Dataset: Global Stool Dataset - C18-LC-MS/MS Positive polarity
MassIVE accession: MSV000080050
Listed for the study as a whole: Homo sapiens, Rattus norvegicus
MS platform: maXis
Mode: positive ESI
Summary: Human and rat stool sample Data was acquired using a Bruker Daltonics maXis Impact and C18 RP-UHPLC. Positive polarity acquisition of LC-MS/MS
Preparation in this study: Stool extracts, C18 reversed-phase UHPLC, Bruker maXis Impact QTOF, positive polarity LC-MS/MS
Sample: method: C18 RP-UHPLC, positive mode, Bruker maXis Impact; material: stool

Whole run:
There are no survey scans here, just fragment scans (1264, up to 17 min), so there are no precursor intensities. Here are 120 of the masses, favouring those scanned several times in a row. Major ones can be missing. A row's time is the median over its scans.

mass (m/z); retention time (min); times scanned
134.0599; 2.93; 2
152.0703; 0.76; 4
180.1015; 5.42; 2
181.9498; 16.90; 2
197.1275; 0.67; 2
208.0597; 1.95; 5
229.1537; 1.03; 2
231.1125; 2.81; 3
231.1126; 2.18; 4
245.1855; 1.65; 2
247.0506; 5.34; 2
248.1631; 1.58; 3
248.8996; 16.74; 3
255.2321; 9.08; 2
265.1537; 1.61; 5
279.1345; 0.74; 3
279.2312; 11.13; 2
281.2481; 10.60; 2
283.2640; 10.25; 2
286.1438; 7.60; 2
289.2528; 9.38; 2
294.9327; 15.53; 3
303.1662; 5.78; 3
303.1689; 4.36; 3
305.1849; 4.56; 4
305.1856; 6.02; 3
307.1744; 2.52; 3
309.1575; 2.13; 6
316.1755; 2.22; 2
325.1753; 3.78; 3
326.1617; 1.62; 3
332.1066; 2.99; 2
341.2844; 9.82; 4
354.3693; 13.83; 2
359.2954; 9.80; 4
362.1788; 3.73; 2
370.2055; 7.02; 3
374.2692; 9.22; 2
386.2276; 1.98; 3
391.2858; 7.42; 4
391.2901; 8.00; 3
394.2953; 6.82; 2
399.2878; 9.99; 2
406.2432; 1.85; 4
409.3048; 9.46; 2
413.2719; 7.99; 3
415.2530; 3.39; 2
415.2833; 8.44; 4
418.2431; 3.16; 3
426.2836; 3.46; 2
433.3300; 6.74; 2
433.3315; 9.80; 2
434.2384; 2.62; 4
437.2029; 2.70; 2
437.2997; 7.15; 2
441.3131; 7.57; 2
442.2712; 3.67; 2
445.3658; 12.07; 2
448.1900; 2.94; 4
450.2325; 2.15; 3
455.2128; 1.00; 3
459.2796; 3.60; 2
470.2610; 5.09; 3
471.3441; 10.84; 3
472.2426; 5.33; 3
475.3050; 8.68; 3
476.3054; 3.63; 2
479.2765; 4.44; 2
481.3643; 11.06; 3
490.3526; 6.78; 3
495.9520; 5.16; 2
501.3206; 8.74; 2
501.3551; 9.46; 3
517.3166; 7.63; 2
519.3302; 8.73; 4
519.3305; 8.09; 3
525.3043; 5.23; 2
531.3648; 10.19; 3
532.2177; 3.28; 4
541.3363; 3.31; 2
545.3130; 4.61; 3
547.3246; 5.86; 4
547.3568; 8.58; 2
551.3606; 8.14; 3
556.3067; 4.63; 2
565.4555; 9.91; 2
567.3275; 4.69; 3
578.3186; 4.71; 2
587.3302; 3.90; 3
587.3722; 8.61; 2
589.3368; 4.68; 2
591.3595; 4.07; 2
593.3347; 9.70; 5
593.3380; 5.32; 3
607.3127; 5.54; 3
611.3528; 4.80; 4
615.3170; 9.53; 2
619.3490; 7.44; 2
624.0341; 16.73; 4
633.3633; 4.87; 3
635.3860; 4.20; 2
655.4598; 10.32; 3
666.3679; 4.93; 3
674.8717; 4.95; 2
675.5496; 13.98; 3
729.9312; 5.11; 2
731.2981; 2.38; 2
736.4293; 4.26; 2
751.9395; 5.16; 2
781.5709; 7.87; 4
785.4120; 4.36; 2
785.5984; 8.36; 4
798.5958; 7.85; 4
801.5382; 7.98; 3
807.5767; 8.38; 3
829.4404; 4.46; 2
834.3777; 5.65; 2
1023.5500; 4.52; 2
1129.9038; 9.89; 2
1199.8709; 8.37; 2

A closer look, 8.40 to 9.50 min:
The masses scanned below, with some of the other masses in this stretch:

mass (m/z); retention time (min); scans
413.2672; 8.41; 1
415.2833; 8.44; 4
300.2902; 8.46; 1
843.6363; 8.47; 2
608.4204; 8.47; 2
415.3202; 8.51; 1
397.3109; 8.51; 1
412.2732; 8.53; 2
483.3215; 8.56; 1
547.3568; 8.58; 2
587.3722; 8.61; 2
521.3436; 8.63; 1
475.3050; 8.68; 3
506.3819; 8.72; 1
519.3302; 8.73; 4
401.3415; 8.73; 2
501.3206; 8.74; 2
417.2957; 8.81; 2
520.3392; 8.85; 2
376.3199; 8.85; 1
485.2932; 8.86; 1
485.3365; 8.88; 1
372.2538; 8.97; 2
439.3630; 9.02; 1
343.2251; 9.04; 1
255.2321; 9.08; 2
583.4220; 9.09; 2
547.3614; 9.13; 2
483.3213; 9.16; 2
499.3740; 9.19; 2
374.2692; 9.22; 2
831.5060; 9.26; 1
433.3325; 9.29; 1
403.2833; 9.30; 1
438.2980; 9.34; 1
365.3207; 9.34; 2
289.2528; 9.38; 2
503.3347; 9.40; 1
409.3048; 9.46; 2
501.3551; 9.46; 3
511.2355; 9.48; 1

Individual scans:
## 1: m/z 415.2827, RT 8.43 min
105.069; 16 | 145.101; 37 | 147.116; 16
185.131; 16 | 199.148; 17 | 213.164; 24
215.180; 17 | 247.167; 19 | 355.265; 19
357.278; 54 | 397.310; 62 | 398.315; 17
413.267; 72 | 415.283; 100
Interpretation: Composition C24H40NaO4+; not identified further. Confidence 1.00. Class: Steroids and steroid derivatives.
Assigned peaks:
105.069: C8H9+
145.101: C11H13+
147.116: C11H15+
199.148: C15H19+
213.164: C16H21+
215.180: C16H23+
247.167: C14H24NaO2+
355.265: C24H35O2+
415.283: precursor

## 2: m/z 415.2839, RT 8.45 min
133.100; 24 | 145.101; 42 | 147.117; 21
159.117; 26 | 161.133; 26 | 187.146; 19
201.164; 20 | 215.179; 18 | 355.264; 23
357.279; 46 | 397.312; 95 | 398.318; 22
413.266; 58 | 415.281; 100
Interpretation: Composition C24H40NaO4+; not identified further. Confidence 1.00. Class: Steroids and steroid derivatives.
Assigned peaks:
145.101: C11H13+
147.117: C11H15+
159.117: C12H15+
161.133: C12H17+
201.164: C15H21+
215.179: C16H23+
355.264: C24H35O2+
415.281: precursor

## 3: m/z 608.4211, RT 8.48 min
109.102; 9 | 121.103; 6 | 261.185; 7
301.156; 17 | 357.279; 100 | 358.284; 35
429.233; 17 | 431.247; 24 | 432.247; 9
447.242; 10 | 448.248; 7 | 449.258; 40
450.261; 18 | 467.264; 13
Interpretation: Fragments with one fitting formula: 109.102 C8H13+.

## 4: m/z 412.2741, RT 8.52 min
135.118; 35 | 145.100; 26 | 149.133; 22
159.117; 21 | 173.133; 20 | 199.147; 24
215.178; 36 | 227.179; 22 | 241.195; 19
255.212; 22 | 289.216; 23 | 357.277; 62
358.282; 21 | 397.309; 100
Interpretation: Fragments with one fitting formula: 173.133 C13H17+, 159.117 C12H15+, 149.133 C11H17+, 135.118 C10H15+.

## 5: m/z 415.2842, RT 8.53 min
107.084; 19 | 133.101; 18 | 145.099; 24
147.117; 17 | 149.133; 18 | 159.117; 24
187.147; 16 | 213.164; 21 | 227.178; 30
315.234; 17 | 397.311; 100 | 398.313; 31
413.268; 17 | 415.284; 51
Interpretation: Composition C24H40NaO4+; not identified further. Confidence 1.00. Class: Steroids and steroid derivatives.
Assigned peaks:
107.084: C8H11+
133.101: C10H13+
147.117: C11H15+
149.133: C11H17+
159.117: C12H15+
187.147: C14H19+
213.164: C16H21+
315.234: C21H31O2+
415.284: precursor

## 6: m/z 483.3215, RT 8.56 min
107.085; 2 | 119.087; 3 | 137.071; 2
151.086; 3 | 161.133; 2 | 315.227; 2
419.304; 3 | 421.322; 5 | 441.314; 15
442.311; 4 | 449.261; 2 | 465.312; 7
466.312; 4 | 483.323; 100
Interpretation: Level 4: C29H43N2O4+.
Assigned peaks:
107.085: C8H11+
137.071: C7H9N2O+
151.086: C8H11N2O+
161.133: C12H17+
315.227: C16H31N2O4+
419.304: C28H39N2O+
421.322: C28H41N2O+
441.314: C27H41N2O3+
465.312: C29H41N2O3+
483.323: precursor

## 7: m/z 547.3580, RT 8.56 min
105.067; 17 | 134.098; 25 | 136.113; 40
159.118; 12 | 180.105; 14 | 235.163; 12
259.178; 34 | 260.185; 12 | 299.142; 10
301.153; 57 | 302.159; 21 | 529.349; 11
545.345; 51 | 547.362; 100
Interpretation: Precursor loses H2O to 529.349. Fragments with one fitting formula: 136.113 C9H14N+.

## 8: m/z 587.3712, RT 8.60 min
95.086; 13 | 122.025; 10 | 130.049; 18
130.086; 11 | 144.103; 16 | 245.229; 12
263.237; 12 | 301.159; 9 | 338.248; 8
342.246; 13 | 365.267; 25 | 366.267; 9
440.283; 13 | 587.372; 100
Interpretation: Fragments with one fitting formula: 144.103 C7H14NO2+, 95.086 C7H11+.

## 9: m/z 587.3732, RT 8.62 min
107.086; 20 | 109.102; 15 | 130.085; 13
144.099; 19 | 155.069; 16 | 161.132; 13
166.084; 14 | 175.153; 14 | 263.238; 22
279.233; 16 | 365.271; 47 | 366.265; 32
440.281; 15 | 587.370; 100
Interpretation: Fragments with one fitting formula: 109.102 C8H13+, 107.086 C8H11+.

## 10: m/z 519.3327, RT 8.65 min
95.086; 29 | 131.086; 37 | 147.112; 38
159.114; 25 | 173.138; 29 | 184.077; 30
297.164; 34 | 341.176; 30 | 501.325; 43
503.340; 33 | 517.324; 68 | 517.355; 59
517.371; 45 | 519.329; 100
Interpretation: Fragments with one fitting formula: 173.138 C7H17N4O+, 147.112 C6H15N2O2+, 131.086 C10H11+, 95.086 C7H11+.

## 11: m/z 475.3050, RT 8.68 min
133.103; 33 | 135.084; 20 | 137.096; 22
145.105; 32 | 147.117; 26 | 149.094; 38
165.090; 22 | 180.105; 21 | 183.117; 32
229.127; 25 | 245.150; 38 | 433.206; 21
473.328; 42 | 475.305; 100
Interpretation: Composition C28H43O6+; not identified further. A better scan would help confirm this. Some main peaks are unassigned, so the spectrum may be mixed.

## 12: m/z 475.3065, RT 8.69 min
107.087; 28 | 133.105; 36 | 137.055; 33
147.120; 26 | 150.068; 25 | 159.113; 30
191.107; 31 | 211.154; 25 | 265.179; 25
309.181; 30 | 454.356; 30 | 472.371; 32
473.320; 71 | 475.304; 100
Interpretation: Composition C28H43O6+; not identified further. A better scan would help confirm this. Some main peaks are unassigned, so the spectrum may be mixed.

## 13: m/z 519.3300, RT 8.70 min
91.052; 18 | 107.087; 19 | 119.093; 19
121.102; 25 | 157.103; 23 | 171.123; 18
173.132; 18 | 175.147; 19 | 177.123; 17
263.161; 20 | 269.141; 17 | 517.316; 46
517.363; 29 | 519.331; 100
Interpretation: Fragments with one fitting formula: 173.132 C13H17+.

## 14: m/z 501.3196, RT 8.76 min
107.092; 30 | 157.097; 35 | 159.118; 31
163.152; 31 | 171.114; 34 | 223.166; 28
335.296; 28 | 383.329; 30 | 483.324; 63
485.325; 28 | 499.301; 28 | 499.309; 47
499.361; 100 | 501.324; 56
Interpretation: Fragments with one fitting formula: 159.118 C12H15+.

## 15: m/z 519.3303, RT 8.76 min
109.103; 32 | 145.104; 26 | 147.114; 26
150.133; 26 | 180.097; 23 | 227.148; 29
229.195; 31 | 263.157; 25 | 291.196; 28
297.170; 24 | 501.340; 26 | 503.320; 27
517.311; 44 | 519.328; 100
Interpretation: Best ion formula, uncertain: C30H47O7+. Some main peaks are unassigned, so the spectrum may be mixed.

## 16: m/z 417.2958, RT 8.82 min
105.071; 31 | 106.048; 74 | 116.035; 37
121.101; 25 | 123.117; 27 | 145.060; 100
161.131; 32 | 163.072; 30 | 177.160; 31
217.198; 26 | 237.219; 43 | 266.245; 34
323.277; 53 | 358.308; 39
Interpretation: Best ion formula, uncertain: C21H41N2O6+. A better scan would help confirm this.

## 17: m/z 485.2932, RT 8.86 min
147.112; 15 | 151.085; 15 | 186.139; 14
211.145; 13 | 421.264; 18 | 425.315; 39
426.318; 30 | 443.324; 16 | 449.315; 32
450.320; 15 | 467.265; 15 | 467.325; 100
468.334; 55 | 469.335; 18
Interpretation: Best ion formula, uncertain: C29H41O6+. A better scan would help confirm this.

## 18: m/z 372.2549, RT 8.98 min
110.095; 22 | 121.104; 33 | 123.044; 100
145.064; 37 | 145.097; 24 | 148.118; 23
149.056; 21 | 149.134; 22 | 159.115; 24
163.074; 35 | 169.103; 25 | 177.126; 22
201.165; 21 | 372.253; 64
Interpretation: Best ion formula, uncertain: C23H34NO3+. A better scan would help confirm this. Some main peaks are unassigned, so the spectrum may be mixed.

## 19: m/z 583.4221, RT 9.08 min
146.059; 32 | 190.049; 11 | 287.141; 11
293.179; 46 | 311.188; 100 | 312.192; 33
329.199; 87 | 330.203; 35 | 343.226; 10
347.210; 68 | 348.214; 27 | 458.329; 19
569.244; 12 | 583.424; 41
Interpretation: No annotation.

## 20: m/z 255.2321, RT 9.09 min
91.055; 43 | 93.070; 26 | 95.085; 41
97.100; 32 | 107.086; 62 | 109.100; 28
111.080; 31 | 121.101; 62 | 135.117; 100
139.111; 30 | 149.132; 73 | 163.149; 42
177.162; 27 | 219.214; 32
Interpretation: Composition C16H31O2+; not identified further. Confidence 1.00.
Assigned peaks:
91.055: C7H7+
93.070: C7H9+
95.085: C7H11+
97.100: C7H13+
107.086: C8H11+
111.080: C7H11O+
121.101: C9H13+
135.117: C10H15+
139.111: C9H15O+
177.162: C13H21+

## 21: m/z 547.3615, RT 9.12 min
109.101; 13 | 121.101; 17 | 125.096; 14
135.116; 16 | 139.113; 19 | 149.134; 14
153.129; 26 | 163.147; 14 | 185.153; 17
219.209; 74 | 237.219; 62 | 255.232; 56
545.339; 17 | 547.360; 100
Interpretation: Fragments with one fitting formula: 121.101 C9H13+, 109.101 C8H13+.

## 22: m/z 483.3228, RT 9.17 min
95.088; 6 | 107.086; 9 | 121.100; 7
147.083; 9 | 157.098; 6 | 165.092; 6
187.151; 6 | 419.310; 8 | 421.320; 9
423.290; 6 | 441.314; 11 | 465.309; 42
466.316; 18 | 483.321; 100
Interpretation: Best ion formula, uncertain: C29H43N2O4+. Confidence 0.54.
Assigned peaks:
107.086: C8H11+
121.100: C9H13+
421.320: C28H41N2O+
423.290: C28H39O3+
441.314: C27H41N2O3+
465.309: C29H41N2O3+
483.321: precursor

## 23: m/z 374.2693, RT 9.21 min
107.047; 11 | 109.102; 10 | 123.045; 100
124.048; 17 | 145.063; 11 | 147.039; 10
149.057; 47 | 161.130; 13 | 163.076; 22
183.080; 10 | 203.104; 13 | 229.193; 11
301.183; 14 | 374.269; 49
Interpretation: Best ion formula, uncertain: C23H36NO3+.

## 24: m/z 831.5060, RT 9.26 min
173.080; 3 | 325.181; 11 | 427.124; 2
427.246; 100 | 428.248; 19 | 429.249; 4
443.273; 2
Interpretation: Composition C48H72NaO10+; not identified further. Confidence 1.00.
Assigned peaks:
325.181: C21H25O3+

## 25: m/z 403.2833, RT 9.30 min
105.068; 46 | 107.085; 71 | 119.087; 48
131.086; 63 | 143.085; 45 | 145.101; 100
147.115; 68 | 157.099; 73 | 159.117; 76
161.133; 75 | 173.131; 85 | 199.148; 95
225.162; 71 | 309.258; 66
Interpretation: Composition C25H39O4+; not identified further. Confidence 0.94.
Structure candidates for C25H40O5 [M+H-H2O]+, most likely first:
COC(=O)CCC(C)C1CCC2C3C(O)CC4CC(O)CCC4(C)C3CC(=O)C12C 0.05
COC(=O)CCC(C)C1CCC2C3CCC4CC(O)CCC4(C)C3CC(=O)OC12C 0.05
not listed 0.90
Assigned peaks:
107.085: C8H11+
131.086: C10H11+
143.085: C11H11+
145.101: C11H13+
159.117: C12H15+
161.133: C12H17+
173.131: C13H17+
199.148: C15H19+
225.162: C17H21+
309.258: C23H33+

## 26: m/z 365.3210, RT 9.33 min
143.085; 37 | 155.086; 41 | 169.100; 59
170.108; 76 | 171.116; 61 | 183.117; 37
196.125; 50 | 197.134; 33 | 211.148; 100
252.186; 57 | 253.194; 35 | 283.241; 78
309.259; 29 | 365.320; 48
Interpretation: Best ion formula, uncertain: C27H41+. Confidence 0.75.
Structure candidates, most likely first:
Cc1cc2c(c3c1C(C(C)CCCC(C)C)CC3)CCC1CC(O)CCC21C as [M+H-H2O]+ 0.09
Cc1c2c(cc3c1CCC1(C)C3CCC1C(C)CCCC(C)C)C=CCC2 as [M+H]+ 0.05
not listed 0.86
Assigned peaks:
143.085: C11H11+
155.086: C12H11+
169.100: C13H13+
171.116: C13H15+
183.117: C14H15+
211.148: C16H19+
253.194: C19H25+
283.241: C21H31+
309.259: C23H33+
365.320: precursor

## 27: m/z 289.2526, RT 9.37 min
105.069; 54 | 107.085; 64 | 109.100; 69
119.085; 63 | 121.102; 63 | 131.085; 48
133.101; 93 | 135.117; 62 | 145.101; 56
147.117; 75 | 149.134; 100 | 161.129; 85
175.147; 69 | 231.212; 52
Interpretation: Composition C20H33O+; not identified further. Confidence 1.00.
Assigned peaks:
105.069: C8H9+
107.085: C8H11+
109.100: C8H13+
119.085: C9H11+
121.102: C9H13+
131.085: C10H11+
133.101: C10H13+
135.117: C10H15+
145.101: C11H13+
147.117: C11H15+
149.134: C11H17+
175.147: C13H19+

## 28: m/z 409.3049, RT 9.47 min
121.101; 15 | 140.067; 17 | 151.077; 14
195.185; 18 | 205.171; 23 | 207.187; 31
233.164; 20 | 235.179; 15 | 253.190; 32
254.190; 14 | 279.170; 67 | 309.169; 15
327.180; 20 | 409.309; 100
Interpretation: Fragments with one fitting formula: 121.101 C9H13+.

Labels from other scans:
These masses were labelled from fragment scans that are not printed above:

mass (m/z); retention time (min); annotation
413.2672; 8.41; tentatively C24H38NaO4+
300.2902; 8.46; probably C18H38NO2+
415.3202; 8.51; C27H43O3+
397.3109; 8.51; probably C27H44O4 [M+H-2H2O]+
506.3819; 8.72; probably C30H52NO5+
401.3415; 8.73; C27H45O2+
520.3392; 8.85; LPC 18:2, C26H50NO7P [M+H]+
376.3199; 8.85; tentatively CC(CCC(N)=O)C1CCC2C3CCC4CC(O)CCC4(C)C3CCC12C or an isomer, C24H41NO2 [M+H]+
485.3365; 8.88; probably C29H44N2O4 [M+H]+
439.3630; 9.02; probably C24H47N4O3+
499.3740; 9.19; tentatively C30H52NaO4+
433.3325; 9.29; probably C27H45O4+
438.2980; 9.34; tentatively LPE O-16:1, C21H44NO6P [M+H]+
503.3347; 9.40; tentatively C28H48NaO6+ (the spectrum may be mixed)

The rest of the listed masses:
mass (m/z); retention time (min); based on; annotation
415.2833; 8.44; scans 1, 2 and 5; C24H40NaO4+
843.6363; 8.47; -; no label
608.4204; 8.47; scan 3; no label
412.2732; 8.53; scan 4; no label
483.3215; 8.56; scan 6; C29H43N2O4+
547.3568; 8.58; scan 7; no label
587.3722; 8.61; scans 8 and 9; no label
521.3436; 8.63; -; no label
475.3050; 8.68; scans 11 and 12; probably C28H43O6+ (the spectrum may be mixed)
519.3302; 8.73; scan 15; tentatively C30H47O7+ (the spectrum may be mixed)
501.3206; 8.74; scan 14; no label
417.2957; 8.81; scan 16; tentatively C21H41N2O6+
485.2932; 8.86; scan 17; tentatively C29H41O6+
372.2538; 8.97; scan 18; tentatively C23H34NO3+ (the spectrum may be mixed)
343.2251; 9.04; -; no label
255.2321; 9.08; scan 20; C16H31O2+
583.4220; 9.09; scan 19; no label
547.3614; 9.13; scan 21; no label
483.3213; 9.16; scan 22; tentatively C29H43N2O4+
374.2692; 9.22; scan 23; tentatively C23H36NO3+
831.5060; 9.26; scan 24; C48H72NaO10+
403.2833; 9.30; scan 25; C25H39O4+
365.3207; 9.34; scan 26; tentatively C27H41+
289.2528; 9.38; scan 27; C20H33O+
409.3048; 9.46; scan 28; no label
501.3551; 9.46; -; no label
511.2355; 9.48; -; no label